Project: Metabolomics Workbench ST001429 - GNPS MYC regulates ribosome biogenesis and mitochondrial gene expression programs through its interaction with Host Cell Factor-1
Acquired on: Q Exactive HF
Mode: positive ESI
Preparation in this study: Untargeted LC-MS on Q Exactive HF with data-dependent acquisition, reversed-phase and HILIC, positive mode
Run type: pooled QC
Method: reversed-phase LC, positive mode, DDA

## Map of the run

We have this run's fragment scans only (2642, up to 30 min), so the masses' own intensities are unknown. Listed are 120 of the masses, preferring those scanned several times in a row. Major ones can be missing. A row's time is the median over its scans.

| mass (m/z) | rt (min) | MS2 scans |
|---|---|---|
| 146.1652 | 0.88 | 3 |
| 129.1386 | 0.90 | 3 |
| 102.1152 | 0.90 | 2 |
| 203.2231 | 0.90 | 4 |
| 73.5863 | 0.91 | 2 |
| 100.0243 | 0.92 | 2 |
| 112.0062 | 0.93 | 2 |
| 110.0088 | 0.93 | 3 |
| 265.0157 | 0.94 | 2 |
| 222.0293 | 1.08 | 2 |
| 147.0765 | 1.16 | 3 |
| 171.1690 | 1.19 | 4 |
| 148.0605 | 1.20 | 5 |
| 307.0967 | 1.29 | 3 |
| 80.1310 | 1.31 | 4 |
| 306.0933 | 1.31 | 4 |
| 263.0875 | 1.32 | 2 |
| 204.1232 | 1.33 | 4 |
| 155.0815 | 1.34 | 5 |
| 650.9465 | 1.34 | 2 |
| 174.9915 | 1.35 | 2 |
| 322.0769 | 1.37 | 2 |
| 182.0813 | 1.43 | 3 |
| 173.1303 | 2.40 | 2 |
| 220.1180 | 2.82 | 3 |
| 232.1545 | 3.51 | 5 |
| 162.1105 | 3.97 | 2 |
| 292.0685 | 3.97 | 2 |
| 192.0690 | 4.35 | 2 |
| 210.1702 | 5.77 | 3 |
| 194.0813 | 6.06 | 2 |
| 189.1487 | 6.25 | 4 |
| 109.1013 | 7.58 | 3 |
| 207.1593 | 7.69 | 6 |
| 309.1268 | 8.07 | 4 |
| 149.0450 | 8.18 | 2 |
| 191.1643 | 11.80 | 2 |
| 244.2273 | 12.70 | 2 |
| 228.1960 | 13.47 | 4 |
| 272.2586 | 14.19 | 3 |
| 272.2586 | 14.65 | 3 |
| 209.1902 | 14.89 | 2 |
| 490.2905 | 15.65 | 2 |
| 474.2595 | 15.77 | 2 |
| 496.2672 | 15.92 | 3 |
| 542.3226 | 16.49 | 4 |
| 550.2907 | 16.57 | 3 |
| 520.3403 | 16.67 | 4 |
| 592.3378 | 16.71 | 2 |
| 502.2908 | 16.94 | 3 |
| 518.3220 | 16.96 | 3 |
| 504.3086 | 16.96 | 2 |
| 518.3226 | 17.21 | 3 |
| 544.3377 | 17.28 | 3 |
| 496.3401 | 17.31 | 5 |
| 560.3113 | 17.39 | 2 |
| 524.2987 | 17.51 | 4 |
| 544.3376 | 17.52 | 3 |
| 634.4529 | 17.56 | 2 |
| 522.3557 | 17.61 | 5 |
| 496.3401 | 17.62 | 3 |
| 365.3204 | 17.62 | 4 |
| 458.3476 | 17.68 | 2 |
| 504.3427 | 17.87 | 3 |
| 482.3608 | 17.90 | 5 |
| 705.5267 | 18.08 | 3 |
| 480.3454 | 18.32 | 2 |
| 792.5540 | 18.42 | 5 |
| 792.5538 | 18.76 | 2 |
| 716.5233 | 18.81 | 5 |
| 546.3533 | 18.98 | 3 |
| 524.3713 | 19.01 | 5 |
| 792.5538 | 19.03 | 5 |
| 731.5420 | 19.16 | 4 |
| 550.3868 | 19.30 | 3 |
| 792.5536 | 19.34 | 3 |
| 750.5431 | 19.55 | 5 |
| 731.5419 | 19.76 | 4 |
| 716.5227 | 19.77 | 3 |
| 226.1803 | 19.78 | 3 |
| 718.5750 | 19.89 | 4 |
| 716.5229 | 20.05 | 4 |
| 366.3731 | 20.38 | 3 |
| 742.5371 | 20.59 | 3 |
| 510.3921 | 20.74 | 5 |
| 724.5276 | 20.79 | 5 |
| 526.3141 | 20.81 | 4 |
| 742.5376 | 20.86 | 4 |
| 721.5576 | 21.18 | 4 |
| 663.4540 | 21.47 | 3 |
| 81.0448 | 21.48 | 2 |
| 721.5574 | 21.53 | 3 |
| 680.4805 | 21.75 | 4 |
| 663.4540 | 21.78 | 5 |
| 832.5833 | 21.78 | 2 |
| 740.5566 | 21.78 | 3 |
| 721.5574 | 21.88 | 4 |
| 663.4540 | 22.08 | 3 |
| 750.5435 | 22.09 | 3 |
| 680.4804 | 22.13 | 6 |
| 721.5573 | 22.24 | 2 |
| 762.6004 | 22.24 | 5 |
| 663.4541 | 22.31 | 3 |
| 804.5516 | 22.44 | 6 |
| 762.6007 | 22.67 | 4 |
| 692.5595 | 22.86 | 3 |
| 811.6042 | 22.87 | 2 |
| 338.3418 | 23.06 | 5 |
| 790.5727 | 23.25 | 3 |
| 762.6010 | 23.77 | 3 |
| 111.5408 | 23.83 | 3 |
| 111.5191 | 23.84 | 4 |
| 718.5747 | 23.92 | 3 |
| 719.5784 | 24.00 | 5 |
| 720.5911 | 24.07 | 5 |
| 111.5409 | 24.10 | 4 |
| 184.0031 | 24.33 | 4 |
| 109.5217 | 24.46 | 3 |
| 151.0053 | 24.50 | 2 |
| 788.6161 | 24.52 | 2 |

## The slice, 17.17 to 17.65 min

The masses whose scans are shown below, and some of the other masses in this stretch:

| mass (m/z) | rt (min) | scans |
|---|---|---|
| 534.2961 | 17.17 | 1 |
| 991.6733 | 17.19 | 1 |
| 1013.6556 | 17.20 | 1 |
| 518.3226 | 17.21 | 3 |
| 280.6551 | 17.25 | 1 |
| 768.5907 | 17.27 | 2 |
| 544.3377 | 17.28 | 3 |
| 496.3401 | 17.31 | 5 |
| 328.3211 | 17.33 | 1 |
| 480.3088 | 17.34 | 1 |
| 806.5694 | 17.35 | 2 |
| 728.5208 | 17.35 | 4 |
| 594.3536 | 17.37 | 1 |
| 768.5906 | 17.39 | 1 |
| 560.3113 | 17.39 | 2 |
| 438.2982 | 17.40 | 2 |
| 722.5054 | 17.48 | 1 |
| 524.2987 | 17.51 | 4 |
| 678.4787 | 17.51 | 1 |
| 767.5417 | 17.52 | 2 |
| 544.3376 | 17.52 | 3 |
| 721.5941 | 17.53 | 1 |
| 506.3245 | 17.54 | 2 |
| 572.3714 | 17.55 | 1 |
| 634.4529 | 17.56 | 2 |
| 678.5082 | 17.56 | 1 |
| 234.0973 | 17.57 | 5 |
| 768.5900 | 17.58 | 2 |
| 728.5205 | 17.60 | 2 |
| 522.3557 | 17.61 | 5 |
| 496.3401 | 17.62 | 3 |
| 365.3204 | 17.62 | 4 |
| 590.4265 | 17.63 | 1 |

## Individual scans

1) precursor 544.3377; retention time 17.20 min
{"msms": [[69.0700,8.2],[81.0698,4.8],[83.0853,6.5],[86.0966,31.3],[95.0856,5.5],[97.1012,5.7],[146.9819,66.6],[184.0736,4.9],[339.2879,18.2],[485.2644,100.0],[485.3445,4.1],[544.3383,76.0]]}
Probably LPC 18:1, C26H52NO7P, as [M+Na]+. Confidence 0.88.
Fragment ions:
m/z 69.0700 C5H9+
m/z 81.0698 C6H9+
m/z 83.0853 C6H11+
m/z 86.0966 C5H12N+
m/z 95.0856 C7H11+
m/z 97.1012 C7H13+
m/z 146.9819 C2H5NaO4P+
m/z 339.2879 C19H40NaO3+
m/z 485.2644 C23H43NaO7P+ (C3H9N lost)
m/z 544.3383 C26H52NNaO7P+ precursor

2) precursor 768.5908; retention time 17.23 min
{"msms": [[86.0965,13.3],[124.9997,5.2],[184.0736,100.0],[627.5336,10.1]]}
Best ion formula, uncertain: C44H83NO7P+. Confidence 0.85.
Fragment ions:
m/z 86.0965 C5H12N+
m/z 124.9997 C2H6O4P+
m/z 184.0736 C5H15NO4P+
m/z 627.5336 C41H71O4+

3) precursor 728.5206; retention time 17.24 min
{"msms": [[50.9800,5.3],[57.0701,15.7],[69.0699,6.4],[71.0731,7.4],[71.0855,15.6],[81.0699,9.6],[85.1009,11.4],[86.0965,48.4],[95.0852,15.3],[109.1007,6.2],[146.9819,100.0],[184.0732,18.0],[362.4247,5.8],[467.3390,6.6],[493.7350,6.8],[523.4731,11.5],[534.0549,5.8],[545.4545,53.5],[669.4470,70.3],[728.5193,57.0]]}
Likely formula C38H76NO8P ([M+Na]+, ion C38H76NNaO8P+). Confidence 0.72.
Fragment ions:
m/z 57.0701 C4H9+
m/z 69.0699 C5H9+
m/z 71.0855 C5H11+
m/z 81.0699 C6H9+
m/z 85.1009 C6H13+
m/z 86.0965 C5H12N+
m/z 95.0852 C7H11+
m/z 109.1007 C8H13+
m/z 146.9819 C2H5NaO4P+
m/z 523.4731 C33H63O4+
m/z 545.4545 C33H62NaO4+
m/z 669.4470 C35H67NaO8P+ (C3H9N lost)
m/z 728.5193 C38H76NNaO8P+ precursor

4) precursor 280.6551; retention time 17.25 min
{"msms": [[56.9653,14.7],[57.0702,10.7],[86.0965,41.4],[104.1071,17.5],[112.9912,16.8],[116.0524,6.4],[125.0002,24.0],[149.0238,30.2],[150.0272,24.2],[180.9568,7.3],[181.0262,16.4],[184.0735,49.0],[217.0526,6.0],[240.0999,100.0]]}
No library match. Formula: undetermined. Small ions: 57.0702 C4H9+.

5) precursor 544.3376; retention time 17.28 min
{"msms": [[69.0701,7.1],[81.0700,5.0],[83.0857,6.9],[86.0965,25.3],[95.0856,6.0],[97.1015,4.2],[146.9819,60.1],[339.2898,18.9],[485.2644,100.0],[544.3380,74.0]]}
Likely formula C26H52NO7P ([M+Na]+, ion C26H52NNaO7P+). Confidence 0.98. Likely class: Glycerophospholipids.
Fragment ions:
m/z 69.0701 C5H9+
m/z 81.0700 C6H9+
m/z 83.0857 C6H11+
m/z 86.0965 C5H12N+
m/z 95.0856 C7H11+
m/z 97.1015 C7H13+
m/z 146.9819 C2H5NaO4P+
m/z 339.2898 C21H39O3+
m/z 485.2644 C23H43NaO7P+ (C3H9N lost)
m/z 544.3380 C26H52NNaO7P+ precursor

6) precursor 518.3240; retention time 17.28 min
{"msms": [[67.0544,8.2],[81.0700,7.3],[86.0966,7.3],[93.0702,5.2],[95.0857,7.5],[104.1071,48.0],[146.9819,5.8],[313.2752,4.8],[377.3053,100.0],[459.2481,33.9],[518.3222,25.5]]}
A weak lead: LPE 21:3, C26H48NO7P, [M+H]+. Confidence 0.62.
Fragment ions:
m/z 67.0544 C5H7+
m/z 81.0700 C6H9+
m/z 86.0966 C5H12N+
m/z 93.0702 C7H9+
m/z 95.0857 C7H11+
m/z 104.1071 C5H14NO+
m/z 377.3053 C24H41O3+
m/z 518.3222 C26H49NO7P+ precursor

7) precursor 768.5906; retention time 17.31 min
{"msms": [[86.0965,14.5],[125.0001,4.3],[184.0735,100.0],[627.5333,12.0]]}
Best ion formula, uncertain: C44H83NO7P+. Confidence 0.85.
Fragment ions:
m/z 86.0965 C5H12N+
m/z 125.0001 C2H6O4P+
m/z 184.0735 C5H15NO4P+
m/z 627.5333 C41H71O4+

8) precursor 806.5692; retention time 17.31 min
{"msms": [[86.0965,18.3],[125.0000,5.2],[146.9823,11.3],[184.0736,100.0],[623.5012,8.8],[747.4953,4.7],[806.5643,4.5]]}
Likely formula C46H80NO8P ([M+H]+, ion C46H81NO8P+). Confidence 0.90. Likely class: Glycerophospholipids.
Fragment ions:
m/z 86.0965 C5H12N+
m/z 125.0000 C2H6O4P+
m/z 184.0736 C5H15NO4P+
m/z 623.5012 C34H72O7P+
m/z 747.4953 C43H72O8P+ (C3H9N lost)
m/z 806.5643 C46H81NO8P+ precursor

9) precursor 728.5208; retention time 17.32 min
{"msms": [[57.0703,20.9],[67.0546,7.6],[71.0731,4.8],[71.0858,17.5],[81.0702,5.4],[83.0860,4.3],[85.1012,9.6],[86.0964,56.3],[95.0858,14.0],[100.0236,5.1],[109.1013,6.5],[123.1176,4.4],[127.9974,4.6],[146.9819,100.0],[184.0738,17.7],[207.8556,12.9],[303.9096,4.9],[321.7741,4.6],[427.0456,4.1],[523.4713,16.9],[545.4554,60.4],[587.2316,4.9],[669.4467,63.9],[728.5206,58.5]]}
Likely formula C38H76NO8P ([M+Na]+, ion C38H76NNaO8P+). Confidence 0.71. Likely class: Glycerophospholipids.
Fragment ions:
m/z 57.0703 C4H9+
m/z 67.0546 C5H7+
m/z 71.0858 C5H11+
m/z 81.0702 C6H9+
m/z 83.0860 C6H11+
m/z 85.1012 C6H13+
m/z 86.0964 C5H12N+
m/z 95.0858 C7H11+
m/z 109.1013 C8H13+
m/z 123.1176 C9H15+
m/z 127.9974 C4H2NO4+
m/z 146.9819 C2H5NaO4P+
m/z 669.4467 C35H67NaO8P+ (C3H9N lost)
m/z 728.5206 C38H76NNaO8P+ precursor

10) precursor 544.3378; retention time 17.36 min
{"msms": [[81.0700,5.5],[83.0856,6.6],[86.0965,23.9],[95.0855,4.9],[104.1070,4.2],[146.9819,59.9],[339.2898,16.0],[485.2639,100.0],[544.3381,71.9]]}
Likely formula C26H52NO7P ([M+Na]+, ion C26H52NNaO7P+). Confidence 0.98. Likely class: Glycerophospholipids.
Fragment ions:
m/z 81.0700 C6H9+
m/z 83.0856 C6H11+
m/z 86.0965 C5H12N+
m/z 95.0855 C7H11+
m/z 104.1070 C5H14NO+
m/z 146.9819 C2H5NaO4P+
m/z 339.2898 C21H39O3+
m/z 485.2639 C23H43NaO7P+ (C3H9N lost)
m/z 544.3381 C26H52NNaO7P+ precursor

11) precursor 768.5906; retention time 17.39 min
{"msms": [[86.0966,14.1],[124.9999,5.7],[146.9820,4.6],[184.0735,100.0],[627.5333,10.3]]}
Best ion formula, uncertain: C44H83NO7P+. Confidence 0.85. Likely class: Glycerophospholipids.
Fragment ions:
m/z 86.0966 C5H12N+
m/z 124.9999 C2H6O4P+
m/z 184.0735 C5H15NO4P+
m/z 627.5333 C41H71O4+

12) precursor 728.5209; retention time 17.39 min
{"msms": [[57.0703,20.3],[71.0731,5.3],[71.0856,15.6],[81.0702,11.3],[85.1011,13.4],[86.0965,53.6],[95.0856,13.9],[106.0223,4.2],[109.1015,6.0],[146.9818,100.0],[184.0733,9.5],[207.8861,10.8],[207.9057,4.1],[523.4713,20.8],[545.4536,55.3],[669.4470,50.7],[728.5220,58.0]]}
Likely formula C38H76NO8P ([M+Na]+, ion C38H76NNaO8P+). Confidence 0.72. Likely class: Glycerophospholipids.
Fragment ions:
m/z 57.0703 C4H9+
m/z 71.0856 C5H11+
m/z 81.0702 C6H9+
m/z 85.1011 C6H13+
m/z 86.0965 C5H12N+
m/z 95.0856 C7H11+
m/z 109.1015 C8H13+
m/z 146.9818 C2H5NaO4P+
m/z 545.4536 C33H62NaO4+
m/z 669.4470 C35H67NaO8P+ (C3H9N lost)
m/z 728.5220 C38H76NNaO8P+ precursor

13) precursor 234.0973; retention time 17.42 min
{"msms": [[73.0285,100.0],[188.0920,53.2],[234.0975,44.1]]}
Likely formula C9H15NO6 ([M+H]+, ion C9H16NO6+). Confidence 0.90.
Fragment ions:
m/z 73.0285 C3H5O2+
m/z 188.0920 C8H14NO4+ (CH2O2 lost)
m/z 234.0975 C9H16NO6+ precursor

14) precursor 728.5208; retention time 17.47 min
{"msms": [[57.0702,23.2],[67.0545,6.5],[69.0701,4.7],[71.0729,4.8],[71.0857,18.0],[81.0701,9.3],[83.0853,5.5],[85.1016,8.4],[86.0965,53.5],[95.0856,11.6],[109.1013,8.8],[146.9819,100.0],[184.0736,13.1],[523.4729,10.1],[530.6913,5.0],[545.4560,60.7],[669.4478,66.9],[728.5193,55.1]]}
Likely formula C38H76NO8P ([M+Na]+, ion C38H76NNaO8P+). Confidence 0.72. Likely class: Glycerophospholipids.
Fragment ions:
m/z 57.0702 C4H9+
m/z 67.0545 C5H7+
m/z 69.0701 C5H9+
m/z 71.0857 C5H11+
m/z 81.0701 C6H9+
m/z 83.0853 C6H11+
m/z 85.1016 C6H13+
m/z 86.0965 C5H12N+
m/z 95.0856 C7H11+
m/z 109.1013 C8H13+
m/z 146.9819 C2H5NaO4P+
m/z 523.4729 C33H63O4+
m/z 669.4478 C35H67NaO8P+ (C3H9N lost)
m/z 728.5193 C38H76NNaO8P+ precursor

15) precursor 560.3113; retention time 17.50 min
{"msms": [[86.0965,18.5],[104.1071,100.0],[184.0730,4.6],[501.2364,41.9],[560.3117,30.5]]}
Probably LPC 18:1, C26H52NO7P, as [M+K]+. Confidence 0.89.
Fragment ions:
m/z 86.0965 C5H12N+
m/z 104.1071 C5H14NO+
m/z 560.3117 C26H52KNO7P+ precursor

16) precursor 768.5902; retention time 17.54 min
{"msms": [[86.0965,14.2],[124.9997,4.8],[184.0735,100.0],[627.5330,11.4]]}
Best ion formula, uncertain: C44H83NO7P+. Confidence 0.85.
Fragment ions:
m/z 86.0965 C5H12N+
m/z 124.9997 C2H6O4P+
m/z 184.0735 C5H15NO4P+

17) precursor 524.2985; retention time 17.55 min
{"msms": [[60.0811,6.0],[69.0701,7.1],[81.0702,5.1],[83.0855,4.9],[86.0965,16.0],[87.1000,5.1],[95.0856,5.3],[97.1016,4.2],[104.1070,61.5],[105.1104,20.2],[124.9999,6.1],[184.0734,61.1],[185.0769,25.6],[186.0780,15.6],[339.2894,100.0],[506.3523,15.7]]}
A weak lead: LPS 18:1, C24H46NO9P, [M+H]+. Confidence 0.51.
Fragment ions:
m/z 60.0811 C3H10N+
m/z 69.0701 C5H9+
m/z 81.0702 C6H9+
m/z 83.0855 C6H11+
m/z 86.0965 C5H12N+
m/z 95.0856 C7H11+
m/z 97.1016 C7H13+
m/z 104.1070 C5H14NO+
m/z 124.9999 C2H6O4P+
m/z 184.0734 C5H15NO4P+
m/z 339.2894 C21H39O3+

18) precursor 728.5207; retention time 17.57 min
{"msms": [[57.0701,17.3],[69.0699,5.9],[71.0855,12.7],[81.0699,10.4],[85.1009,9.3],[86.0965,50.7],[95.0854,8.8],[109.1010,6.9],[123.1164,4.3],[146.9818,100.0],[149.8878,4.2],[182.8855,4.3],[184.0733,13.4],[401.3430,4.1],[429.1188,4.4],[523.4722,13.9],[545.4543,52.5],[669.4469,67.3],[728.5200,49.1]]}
Likely formula C38H76NO8P ([M+Na]+, ion C38H76NNaO8P+). Confidence 0.72. Likely class: Glycerophospholipids.
Fragment ions:
m/z 57.0701 C4H9+
m/z 69.0699 C5H9+
m/z 71.0855 C5H11+
m/z 81.0699 C6H9+
m/z 85.1009 C6H13+
m/z 86.0965 C5H12N+
m/z 95.0854 C7H11+
m/z 109.1010 C8H13+
m/z 123.1164 C9H15+
m/z 146.9818 C2H5NaO4P+
m/z 523.4722 C33H63O4+
m/z 545.4543 C33H62NaO4+
m/z 669.4469 C35H67NaO8P+ (C3H9N lost)
m/z 728.5200 C38H76NNaO8P+ precursor

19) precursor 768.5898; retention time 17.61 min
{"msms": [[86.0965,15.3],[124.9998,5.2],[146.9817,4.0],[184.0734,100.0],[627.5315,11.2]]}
Best ion formula, uncertain: C44H83NO7P+. Confidence 0.85.
Fragment ions:
m/z 86.0965 C5H12N+
m/z 124.9998 C2H6O4P+
m/z 184.0734 C5H15NO4P+

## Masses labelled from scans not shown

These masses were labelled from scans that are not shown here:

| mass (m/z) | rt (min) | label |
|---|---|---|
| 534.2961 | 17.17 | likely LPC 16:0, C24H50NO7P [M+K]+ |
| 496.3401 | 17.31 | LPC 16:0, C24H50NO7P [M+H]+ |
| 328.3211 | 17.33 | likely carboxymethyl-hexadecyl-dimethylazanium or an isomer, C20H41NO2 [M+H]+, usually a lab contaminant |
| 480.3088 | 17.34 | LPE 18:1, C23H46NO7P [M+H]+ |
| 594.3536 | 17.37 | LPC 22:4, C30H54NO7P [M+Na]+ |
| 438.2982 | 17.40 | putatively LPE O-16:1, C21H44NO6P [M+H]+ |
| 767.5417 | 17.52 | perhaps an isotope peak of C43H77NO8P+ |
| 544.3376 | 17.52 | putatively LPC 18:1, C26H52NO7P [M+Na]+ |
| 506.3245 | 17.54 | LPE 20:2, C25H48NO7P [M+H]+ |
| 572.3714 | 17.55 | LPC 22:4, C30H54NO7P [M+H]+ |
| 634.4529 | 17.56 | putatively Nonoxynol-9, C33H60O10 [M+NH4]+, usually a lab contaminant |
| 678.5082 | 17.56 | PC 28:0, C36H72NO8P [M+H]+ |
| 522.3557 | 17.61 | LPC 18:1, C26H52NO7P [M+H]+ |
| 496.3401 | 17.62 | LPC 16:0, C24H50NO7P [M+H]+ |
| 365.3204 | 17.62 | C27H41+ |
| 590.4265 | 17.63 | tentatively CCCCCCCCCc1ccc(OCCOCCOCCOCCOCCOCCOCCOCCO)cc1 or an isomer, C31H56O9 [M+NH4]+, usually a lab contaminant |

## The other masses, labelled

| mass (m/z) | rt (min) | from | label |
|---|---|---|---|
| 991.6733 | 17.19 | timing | probably [2M+H]+ of the molecule that gives 534.2961 (likely LPC 16:0) |
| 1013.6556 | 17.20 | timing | probably [2M+Na]+ of the molecule that gives 534.2961 (likely LPC 16:0) |
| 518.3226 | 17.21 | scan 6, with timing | tentatively LPE 21:3, C26H48NO7P [M+H]+, though it may just be [M+Na]+ of the molecule that gives 534.2961 (likely LPC 16:0) |
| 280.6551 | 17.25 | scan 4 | unknown |
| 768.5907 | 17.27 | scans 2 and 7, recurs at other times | tentatively C44H83NO7P+ (perhaps background, or a peak's tail) |
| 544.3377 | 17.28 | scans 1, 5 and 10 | likely LPC 18:1, C26H52NO7P [M+Na]+ |
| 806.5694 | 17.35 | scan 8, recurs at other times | probably C46H80NO8P [M+H]+ (perhaps background, or a peak's tail) |
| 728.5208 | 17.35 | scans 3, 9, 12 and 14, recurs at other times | probably C38H76NO8P [M+Na]+ (perhaps background, or a peak's tail) |
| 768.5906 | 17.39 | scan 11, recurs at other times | tentatively C44H83NO7P+ (perhaps background, or a peak's tail) |
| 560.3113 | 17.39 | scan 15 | likely LPC 18:1, C26H52NO7P [M+K]+ |
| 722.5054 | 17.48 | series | probably an ethoxylated polymer, one of a series with steps of C2H4O |
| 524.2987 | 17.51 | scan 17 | tentatively LPS 18:1, C24H46NO9P [M+H]+ |
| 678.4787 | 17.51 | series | probably an ethoxylated polymer, one of a series with steps of C2H4O |
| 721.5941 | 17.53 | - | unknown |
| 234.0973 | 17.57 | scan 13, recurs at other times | probably C9H15NO6 [M+H]+ (perhaps background, or a peak's tail) |
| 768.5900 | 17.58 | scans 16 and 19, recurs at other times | tentatively C44H83NO7P+ (perhaps background, or a peak's tail) |
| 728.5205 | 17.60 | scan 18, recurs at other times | probably C38H76NO8P [M+Na]+ (perhaps background, or a peak's tail) |

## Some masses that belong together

- At 17.17 min, 3 masses probably come from one molecule, likely LPC 16:0 (C24H50NO7P): 534.2961 [M+K]+, 991.6733 [2M+H]+ and 1013.6556 [2M+Na]+.